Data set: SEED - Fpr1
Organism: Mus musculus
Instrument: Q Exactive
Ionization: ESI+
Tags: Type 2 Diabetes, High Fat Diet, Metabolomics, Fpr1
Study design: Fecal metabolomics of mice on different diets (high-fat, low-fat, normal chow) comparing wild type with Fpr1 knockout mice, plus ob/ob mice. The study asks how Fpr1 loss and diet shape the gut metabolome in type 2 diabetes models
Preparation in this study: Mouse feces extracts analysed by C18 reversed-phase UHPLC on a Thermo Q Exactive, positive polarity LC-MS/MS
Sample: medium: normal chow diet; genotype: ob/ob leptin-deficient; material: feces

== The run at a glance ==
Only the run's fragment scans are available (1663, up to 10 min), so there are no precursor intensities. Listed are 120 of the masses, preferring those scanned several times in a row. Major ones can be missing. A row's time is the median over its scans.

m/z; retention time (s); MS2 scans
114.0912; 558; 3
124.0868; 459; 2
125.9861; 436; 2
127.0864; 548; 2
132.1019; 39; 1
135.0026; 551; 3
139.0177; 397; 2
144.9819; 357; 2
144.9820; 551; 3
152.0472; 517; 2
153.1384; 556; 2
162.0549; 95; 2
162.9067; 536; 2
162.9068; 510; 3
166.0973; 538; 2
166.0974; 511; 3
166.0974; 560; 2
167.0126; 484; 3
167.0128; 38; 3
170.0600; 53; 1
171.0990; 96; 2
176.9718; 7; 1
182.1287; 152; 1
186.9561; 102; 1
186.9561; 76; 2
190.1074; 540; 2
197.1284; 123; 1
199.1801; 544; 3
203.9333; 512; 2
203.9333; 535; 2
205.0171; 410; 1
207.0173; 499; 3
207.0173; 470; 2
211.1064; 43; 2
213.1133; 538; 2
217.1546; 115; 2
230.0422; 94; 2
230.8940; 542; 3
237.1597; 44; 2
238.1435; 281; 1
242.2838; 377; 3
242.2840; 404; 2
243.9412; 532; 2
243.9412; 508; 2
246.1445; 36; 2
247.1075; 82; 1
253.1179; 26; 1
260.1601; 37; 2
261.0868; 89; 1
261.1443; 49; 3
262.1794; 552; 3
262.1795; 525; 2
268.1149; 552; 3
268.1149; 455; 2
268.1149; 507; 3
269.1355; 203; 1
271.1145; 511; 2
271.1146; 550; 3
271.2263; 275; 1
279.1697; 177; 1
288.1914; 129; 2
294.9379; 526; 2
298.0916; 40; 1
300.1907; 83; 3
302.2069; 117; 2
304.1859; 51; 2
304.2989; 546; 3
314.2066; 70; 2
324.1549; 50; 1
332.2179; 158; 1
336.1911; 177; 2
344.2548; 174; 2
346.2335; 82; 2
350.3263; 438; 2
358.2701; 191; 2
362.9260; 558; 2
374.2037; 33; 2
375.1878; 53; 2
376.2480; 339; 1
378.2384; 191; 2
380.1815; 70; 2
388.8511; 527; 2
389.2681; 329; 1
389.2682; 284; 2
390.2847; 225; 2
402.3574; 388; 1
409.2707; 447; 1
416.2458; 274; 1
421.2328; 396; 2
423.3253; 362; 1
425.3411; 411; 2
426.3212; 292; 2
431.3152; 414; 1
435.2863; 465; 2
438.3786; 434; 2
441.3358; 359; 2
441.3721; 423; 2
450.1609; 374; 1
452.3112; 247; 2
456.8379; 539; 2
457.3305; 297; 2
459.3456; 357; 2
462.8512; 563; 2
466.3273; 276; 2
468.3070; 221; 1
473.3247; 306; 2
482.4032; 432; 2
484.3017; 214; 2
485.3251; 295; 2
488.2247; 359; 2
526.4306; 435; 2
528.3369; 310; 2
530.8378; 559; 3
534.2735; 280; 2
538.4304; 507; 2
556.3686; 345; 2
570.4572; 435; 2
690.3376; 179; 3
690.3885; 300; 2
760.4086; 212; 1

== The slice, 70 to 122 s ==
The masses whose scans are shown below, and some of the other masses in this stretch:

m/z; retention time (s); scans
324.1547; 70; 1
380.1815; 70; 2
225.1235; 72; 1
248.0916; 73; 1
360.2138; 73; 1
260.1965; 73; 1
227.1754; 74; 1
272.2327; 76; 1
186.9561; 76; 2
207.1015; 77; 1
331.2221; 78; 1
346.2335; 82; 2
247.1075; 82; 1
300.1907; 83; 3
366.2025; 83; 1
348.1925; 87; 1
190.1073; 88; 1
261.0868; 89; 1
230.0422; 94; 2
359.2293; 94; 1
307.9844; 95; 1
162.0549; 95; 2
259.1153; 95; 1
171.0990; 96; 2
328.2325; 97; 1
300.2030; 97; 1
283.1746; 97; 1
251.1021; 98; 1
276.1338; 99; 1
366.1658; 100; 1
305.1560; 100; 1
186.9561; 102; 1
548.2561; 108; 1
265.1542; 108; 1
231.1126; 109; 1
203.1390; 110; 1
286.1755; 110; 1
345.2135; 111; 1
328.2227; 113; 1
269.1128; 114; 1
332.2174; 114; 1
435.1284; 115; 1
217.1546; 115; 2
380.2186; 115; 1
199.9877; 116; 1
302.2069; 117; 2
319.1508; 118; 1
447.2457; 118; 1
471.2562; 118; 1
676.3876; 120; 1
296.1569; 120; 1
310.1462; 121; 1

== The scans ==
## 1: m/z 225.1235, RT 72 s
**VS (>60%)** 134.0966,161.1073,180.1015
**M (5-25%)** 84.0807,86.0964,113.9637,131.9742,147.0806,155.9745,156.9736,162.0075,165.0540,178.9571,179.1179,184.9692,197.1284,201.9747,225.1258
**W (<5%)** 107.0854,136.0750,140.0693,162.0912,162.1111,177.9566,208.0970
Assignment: Ion C11H17N2O3+, likely [M+H]+ of C11H16N2O3; structure open. (p = 0.82). Class: Carboxylic acids and derivatives.
Assigned peaks:
  84.0807: C5H10N+
  86.0964: C5H12N+
  107.0854: C8H11+
  134.0966: C9H12N+
  136.0750: C8H10NO+
  147.0806: C10H11O+
  161.1073: C10H13N2+
  162.0912: C10H12NO+
  165.0540: C9H9O3+
  179.1179: C10H15N2O+
  180.1015: C10H14NO2+
  197.1284: C10H17N2O2+
  208.0970: C11H14NO3+
  225.1258: C11H17N2O3+ precursor
Structure candidates for C11H16N2O3 [M+H]+, most likely first:
  2-amino-6-(2-formylpyrrol-1-yl)hexanoic acid, NC(CCCCn1cccc1C=O)C(=O)O: 0.52
  other: 0.48

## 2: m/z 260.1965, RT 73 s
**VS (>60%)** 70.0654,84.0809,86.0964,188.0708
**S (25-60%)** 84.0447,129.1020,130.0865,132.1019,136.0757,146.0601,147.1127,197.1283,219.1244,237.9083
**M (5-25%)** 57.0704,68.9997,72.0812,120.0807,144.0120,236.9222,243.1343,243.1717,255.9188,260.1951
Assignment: Ion C12H26N3O3+, likely [M+H]+ of C12H25N3O3; structure open. (p = 0.88). Class: Carboxylic acids and derivatives.
Assigned peaks:
  57.0704: C4H9+
  70.0654: C4H8N+
  72.0812: C4H10N+
  84.0447: C4H6NO+
  84.0809: C5H10N+
  86.0964: C5H12N+
  120.0807: C8H10N+
  129.1020: C6H13N2O+
  130.0865: C6H12NO2+
  132.1019: C6H14NO2+
  136.0757: C8H10NO+
  147.1127: C6H15N2O2+
  197.1283: C10H17N2O2+
  260.1951: C12H26N3O3+ precursor
Structure candidates for C12H25N3O3 [M+H]+, most likely first:
  isoleucyl-lysine, CCC(C)C(N)C(=O)NC(CCCCN)C(=O)O: 0.20
  leucyllysine, CC(C)CC(N)C(=O)NC(CCCCN)C(=O)O: 0.07
  other: 0.73

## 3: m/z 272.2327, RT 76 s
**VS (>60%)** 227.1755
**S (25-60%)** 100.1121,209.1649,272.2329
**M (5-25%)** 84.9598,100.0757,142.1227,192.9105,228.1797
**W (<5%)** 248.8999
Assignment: Ion C14H30N3O2+, likely [M+H]+ of C14H29N3O2; structure open. A better scan would help confirm this. (p = 0.83).
Assigned peaks:
  100.0757: C5H10NO+
  100.1121: C6H14N+
  142.1227: C8H16NO+
  209.1649: C12H21N2O+
  227.1755: C12H23N2O2+
  272.2329: C14H30N3O2+ precursor

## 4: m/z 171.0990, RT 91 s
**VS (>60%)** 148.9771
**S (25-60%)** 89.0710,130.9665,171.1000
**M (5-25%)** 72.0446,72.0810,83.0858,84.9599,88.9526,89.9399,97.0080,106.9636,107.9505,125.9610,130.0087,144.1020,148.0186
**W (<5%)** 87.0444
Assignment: Composition C7H16NaO3+; not identified further. This ion alone may not settle the call. Much of the strong signal is not assigned to this ion.

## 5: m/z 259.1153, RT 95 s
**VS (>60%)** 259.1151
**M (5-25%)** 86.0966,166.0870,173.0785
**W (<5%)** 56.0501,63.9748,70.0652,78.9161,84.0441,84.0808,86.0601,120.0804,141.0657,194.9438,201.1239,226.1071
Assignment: Fragments with one fitting formula: 141.0657 C6H9N2O2+, 120.0804 C8H10N+, 86.0966 C5H12N+, 86.0601 C4H8NO+, 84.0808 C5H10N+, 84.0441 C4H6NO+, 70.0652 C4H8N+, 56.0501 C3H6N+. Possible markers: 86.0966 (leucine or isoleucine immonium), 84.0808 (lysine or pipecolate immonium), 70.0652 (proline immonium).

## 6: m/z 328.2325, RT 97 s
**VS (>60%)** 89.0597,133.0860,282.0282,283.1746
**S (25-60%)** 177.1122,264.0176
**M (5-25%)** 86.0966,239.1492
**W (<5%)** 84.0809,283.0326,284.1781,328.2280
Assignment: Tentatively CCOCCOCCOCCOCCOCCOCCO (C14H30O7, [M+NH4]+). (p = 0.59). Class: Organooxygen compounds.
Assigned peaks:
  89.0597: C4H9O2+
  133.0860: C6H13O3+
  177.1122: C8H17O4+
  239.1492: C10H23O6+
  283.1746: C12H27O7+
Structure candidates for C14H30O7 [M+NH4]+, most likely first:
  CCOCCOCCOCCOCCOCCOCCO: 0.59
  other: 0.41

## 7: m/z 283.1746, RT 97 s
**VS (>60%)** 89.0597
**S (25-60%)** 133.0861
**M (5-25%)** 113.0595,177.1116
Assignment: Level 2: Hexaethylene glycol | C12H26O7 | [M+H]+ | C(CO)OCCOCCOCCOCCOCCO. Compound class: Organic oxygen compounds > Organooxygen compounds.
Assigned peaks:
  89.0597: C4H9O2+ (piece *CCOCCO)
  133.0861: C6H13O3+ (piece *CCOCCOCCO)
  177.1116: C8H17O4+ (piece *CCOCCOCCOCCO)

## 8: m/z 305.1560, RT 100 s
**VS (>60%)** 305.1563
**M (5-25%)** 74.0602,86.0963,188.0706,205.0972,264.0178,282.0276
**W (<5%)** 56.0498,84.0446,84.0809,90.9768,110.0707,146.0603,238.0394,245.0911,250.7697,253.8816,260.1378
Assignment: Comes out with scan 7, and together they fit one molecule, C12H26O7, as [M+H]+ there and [M+Na]+ here. Without that clue: Fragments with one fitting formula: 86.0963 C5H12N+, 84.0446 C4H6NO+, 74.0602 C3H8NO+. Possible markers: 86.0963 (leucine or isoleucine immonium).

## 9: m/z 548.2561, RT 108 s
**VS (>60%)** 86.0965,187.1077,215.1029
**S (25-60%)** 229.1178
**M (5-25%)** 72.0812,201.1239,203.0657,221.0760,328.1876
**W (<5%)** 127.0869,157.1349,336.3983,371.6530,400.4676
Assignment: Fragments with one fitting formula: 86.0965 C5H12N+, 72.0812 C4H10N+. Possible markers: 86.0965 (leucine or isoleucine immonium).

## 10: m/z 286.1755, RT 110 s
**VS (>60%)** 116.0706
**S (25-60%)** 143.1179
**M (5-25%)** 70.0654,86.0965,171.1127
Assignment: [M+H]+ of C13H23N3O4; a weak lead is Ala-Val-Pro, CC(N)C(=O)NC(C(=O)N1CCCC1C(=O)O)C(C)C or something close to it. (p = 0.51). Class: Carboxylic acids and derivatives.
Assigned peaks:
  70.0654: C4H8N+
  86.0965: C5H12N+
  116.0706: C5H10NO2+
  143.1179: C7H15N2O+
  171.1127: C8H15N2O2+

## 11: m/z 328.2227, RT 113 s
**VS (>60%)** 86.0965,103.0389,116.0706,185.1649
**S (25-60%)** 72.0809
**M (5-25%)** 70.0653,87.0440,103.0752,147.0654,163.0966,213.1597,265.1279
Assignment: [M+H]+ of C16H29N3O4; a weak lead is Ile-Val-Pro, CCC(C)C(N)C(=O)NC(C(=O)N1CCCC1C(=O)O)C(C)C or something close to it. (p = 0.51).
Assigned peaks:
  70.0653: C4H8N+
  72.0809: C4H10N+
  86.0965: C5H12N+
  87.0440: C4H7O2+
  103.0389: C4H7O3+
  103.0752: C5H11O2+
  116.0706: C5H10NO2+
  147.0654: C6H11O4+
  163.0966: C7H15O4+
  185.1649: C10H21N2O+
  213.1597: C11H21N2O2+

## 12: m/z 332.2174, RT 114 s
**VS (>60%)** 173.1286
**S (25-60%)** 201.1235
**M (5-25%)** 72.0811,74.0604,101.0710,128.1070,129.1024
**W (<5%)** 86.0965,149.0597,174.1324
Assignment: Ion C15H30N3O5+, likely [M+H]+ of C15H29N3O5; structure open. (p = 0.99). Class: Carboxylic acids and derivatives.
Assigned peaks:
  72.0811: C4H10N+
  74.0604: C3H8NO+
  86.0965: C5H12N+
  101.0710: C4H9N2O+
  128.1070: C7H14NO+
  129.1024: C6H13N2O+
  149.0597: C9H9O2+
  173.1286: C8H17N2O2+
  201.1235: C9H17N2O3+
Structure candidates for C15H29N3O5 [M+H]+, most likely first:
  Thr-Val-Leu, CC(C)CC(NC(=O)C(NC(=O)C(N)C(C)O)C(C)C)C(=O)O: 0.21
  Thr-Val-Ile, CCC(C)C(NC(=O)C(NC(=O)C(N)C(C)O)C(C)C)C(=O)O: 0.09
  other: 0.70

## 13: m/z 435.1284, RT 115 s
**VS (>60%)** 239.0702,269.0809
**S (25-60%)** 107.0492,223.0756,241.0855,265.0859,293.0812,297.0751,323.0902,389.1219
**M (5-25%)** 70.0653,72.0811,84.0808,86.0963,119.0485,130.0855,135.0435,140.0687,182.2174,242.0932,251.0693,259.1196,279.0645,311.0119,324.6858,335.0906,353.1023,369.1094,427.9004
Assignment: Fragments with one fitting formula: 107.0492 C7H7O+, 86.0963 C5H12N+, 84.0808 C5H10N+, 72.0811 C4H10N+, 70.0653 C4H8N+.

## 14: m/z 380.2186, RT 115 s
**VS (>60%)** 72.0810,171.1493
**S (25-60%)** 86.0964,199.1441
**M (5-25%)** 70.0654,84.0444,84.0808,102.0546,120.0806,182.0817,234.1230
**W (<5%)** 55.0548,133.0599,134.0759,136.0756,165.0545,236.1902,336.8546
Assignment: [M+H]+ of C19H29N3O5; a weak lead is Val-Val-Tyr, CC(C)C(N)C(=O)NC(C(=O)NC(Cc1ccc(O)cc1)C(=O)O)C(C)C or something close to it. (p = 0.70). Class: Polypeptides.
Assigned peaks:
  55.0548: C4H7+
  70.0654: C4H8N+
  72.0810: C4H10N+
  84.0444: C4H6NO+
  84.0808: C5H10N+
  86.0964: C5H12N+
  102.0546: C4H8NO2+
  120.0806: C8H10N+
  133.0599: C4H9N2O3+
  136.0756: C8H10NO+
  165.0545: C9H9O3+
  171.1493: C9H19N2O+
  182.0817: C9H12NO3+
  199.1441: C10H19N2O2+
  234.1230: C12H16N3O2+

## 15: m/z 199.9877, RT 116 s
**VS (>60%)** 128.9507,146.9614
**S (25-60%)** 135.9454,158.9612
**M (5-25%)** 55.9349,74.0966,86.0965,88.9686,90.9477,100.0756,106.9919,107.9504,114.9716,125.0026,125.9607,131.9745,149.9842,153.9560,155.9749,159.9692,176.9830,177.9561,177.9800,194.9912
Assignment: Reads as inorganic or metal-containing ion. (p = 0.80)

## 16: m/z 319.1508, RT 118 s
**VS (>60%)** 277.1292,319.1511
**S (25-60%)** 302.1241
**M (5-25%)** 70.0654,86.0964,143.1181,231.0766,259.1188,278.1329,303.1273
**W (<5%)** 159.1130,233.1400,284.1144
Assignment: Best ion formula, uncertain: C14H19N6O3+. (p = 0.77).
Assigned peaks:
  70.0654: C4H8N+
  86.0964: C5H12N+
  143.1181: C7H15N2O+
  159.1130: C7H15N2O2+
  231.0766: C12H11N2O3+
  233.1400: C12H17N4O+
  259.1188: C13H15N4O2+
  277.1292: C13H17N4O3+
  284.1144: C14H14N5O2+
  302.1241: C14H16N5O3+
  319.1511: C14H19N6O3+ precursor

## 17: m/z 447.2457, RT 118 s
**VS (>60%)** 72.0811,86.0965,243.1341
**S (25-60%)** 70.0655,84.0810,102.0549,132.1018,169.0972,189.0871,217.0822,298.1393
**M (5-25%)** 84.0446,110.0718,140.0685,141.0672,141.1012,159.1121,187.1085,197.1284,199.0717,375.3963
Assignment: Ion C19H35N4O8+, likely [M+H]+ of C19H34N4O8; structure open. (p = 0.76).
Assigned peaks:
  70.0655: C4H8N+
  72.0811: C4H10N+
  84.0446: C4H6NO+
  84.0810: C5H10N+
  86.0965: C5H12N+
  102.0549: C4H8NO2+
  110.0718: C5H8N3+
  132.1018: C6H14NO2+
  140.0685: C5H8N4O+•
  159.1121: C7H15N2O2+
  169.0972: C8H13N2O2+
  187.1085: C8H15N2O3+
  189.0871: C7H13N2O4+
  197.1284: C10H17N2O2+
  199.0717: C8H11N2O4+
  217.0822: C8H13N2O5+
  243.1341: C11H19N2O4+
  298.1393: C13H20N3O5+

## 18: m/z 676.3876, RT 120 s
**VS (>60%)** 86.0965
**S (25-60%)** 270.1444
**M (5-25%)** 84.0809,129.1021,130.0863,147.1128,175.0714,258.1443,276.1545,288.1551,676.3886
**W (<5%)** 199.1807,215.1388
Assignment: Fragments with one fitting formula: 147.1128 C6H15N2O2+, 130.0863 C6H12NO2+, 129.1021 C6H13N2O+, 86.0965 C5H12N+, 84.0809 C5H10N+. Possible markers: 86.0965 (leucine or isoleucine immonium).

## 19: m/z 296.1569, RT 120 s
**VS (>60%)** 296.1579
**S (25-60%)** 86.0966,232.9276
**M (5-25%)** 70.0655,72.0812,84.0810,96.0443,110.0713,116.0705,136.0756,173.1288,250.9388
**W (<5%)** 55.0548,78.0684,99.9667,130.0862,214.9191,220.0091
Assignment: Ion C12H23N3NaO4+, likely [M+Na]+ of C12H23N3O4; structure open. This ion alone may not settle the call. (p = 0.74).
Assigned peaks:
  55.0548: C4H7+
  70.0655: C4H8N+
  72.0812: C4H10N+
  84.0810: C5H10N+
  86.0966: C5H12N+
  96.0443: C5H6NO+
  110.0713: C5H8N3+
  116.0705: C5H10NO2+
  130.0862: C6H12NO2+
  136.0756: C8H10NO+
  173.1288: C8H17N2O2+
  296.1579: C12H23N3NaO4+ precursor

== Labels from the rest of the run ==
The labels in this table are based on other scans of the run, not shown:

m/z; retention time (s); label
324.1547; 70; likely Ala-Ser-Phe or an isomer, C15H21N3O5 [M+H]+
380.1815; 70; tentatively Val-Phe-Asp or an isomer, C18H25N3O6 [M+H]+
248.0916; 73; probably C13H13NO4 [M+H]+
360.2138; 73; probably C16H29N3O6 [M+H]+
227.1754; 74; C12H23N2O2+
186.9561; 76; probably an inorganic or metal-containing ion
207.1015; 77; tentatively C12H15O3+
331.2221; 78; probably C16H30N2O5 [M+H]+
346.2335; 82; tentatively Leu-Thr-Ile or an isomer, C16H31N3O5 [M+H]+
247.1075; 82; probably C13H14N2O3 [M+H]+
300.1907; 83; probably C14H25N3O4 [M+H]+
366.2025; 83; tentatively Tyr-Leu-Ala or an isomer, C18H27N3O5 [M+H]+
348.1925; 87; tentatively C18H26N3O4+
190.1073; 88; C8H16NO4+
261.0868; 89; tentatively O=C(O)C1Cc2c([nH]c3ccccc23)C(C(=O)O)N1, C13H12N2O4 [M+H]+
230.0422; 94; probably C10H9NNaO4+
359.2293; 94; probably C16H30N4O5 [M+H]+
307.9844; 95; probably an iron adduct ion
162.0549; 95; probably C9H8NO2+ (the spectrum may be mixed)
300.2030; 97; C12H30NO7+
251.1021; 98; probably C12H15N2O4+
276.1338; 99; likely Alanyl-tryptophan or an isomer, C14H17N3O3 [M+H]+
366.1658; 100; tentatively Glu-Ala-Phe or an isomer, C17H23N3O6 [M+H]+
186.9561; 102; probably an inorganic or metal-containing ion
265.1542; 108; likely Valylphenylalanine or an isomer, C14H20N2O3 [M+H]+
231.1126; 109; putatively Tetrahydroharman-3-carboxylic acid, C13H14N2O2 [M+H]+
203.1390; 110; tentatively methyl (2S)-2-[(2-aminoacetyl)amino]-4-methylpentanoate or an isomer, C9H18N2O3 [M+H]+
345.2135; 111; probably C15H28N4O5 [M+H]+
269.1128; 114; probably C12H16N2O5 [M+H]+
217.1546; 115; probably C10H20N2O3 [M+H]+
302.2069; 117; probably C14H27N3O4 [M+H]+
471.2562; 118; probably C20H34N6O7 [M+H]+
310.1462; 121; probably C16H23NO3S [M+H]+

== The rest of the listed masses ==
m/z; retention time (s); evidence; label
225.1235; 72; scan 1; probably C11H16N2O3 [M+H]+
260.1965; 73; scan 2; probably C12H25N3O3 [M+H]+
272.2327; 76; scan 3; probably C14H29N3O2 [M+H]+
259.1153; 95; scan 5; unassigned
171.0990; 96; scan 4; probably C7H16NaO3+ (the spectrum may be mixed)
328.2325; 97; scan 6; tentatively CCOCCOCCOCCOCCOCCOCCO, C14H30O7 [M+NH4]+, usually a lab contaminant
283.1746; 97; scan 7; putatively Hexaethylene glycol, C12H26O7 [M+H]+, usually a lab contaminant
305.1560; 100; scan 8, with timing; probably [M+Na]+ of the molecule that gives 283.1746 (putatively Hexaethylene glycol), usually a lab contaminant
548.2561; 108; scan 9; unassigned
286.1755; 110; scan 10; tentatively Ala-Val-Pro or an isomer, C13H23N3O4 [M+H]+
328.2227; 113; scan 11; tentatively Ile-Val-Pro or an isomer, C16H29N3O4 [M+H]+
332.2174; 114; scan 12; probably C15H29N3O5 [M+H]+
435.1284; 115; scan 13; unassigned
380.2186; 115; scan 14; tentatively Val-Val-Tyr or an isomer, C19H29N3O5 [M+H]+
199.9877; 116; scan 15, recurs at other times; probably an inorganic or metal-containing ion (perhaps background, or a peak's tail)
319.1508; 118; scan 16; tentatively C14H19N6O3+
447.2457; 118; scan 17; probably C19H34N4O8 [M+H]+
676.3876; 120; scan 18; unassigned
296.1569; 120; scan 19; probably C12H23N3O4 [M+Na]+

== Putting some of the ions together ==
- At 97 s, 2 masses probably come from one molecule, putatively Hexaethylene glycol (C12H26O7), usually a lab contaminant: 283.1746 [M+H]+ and 305.1560 [M+Na]+.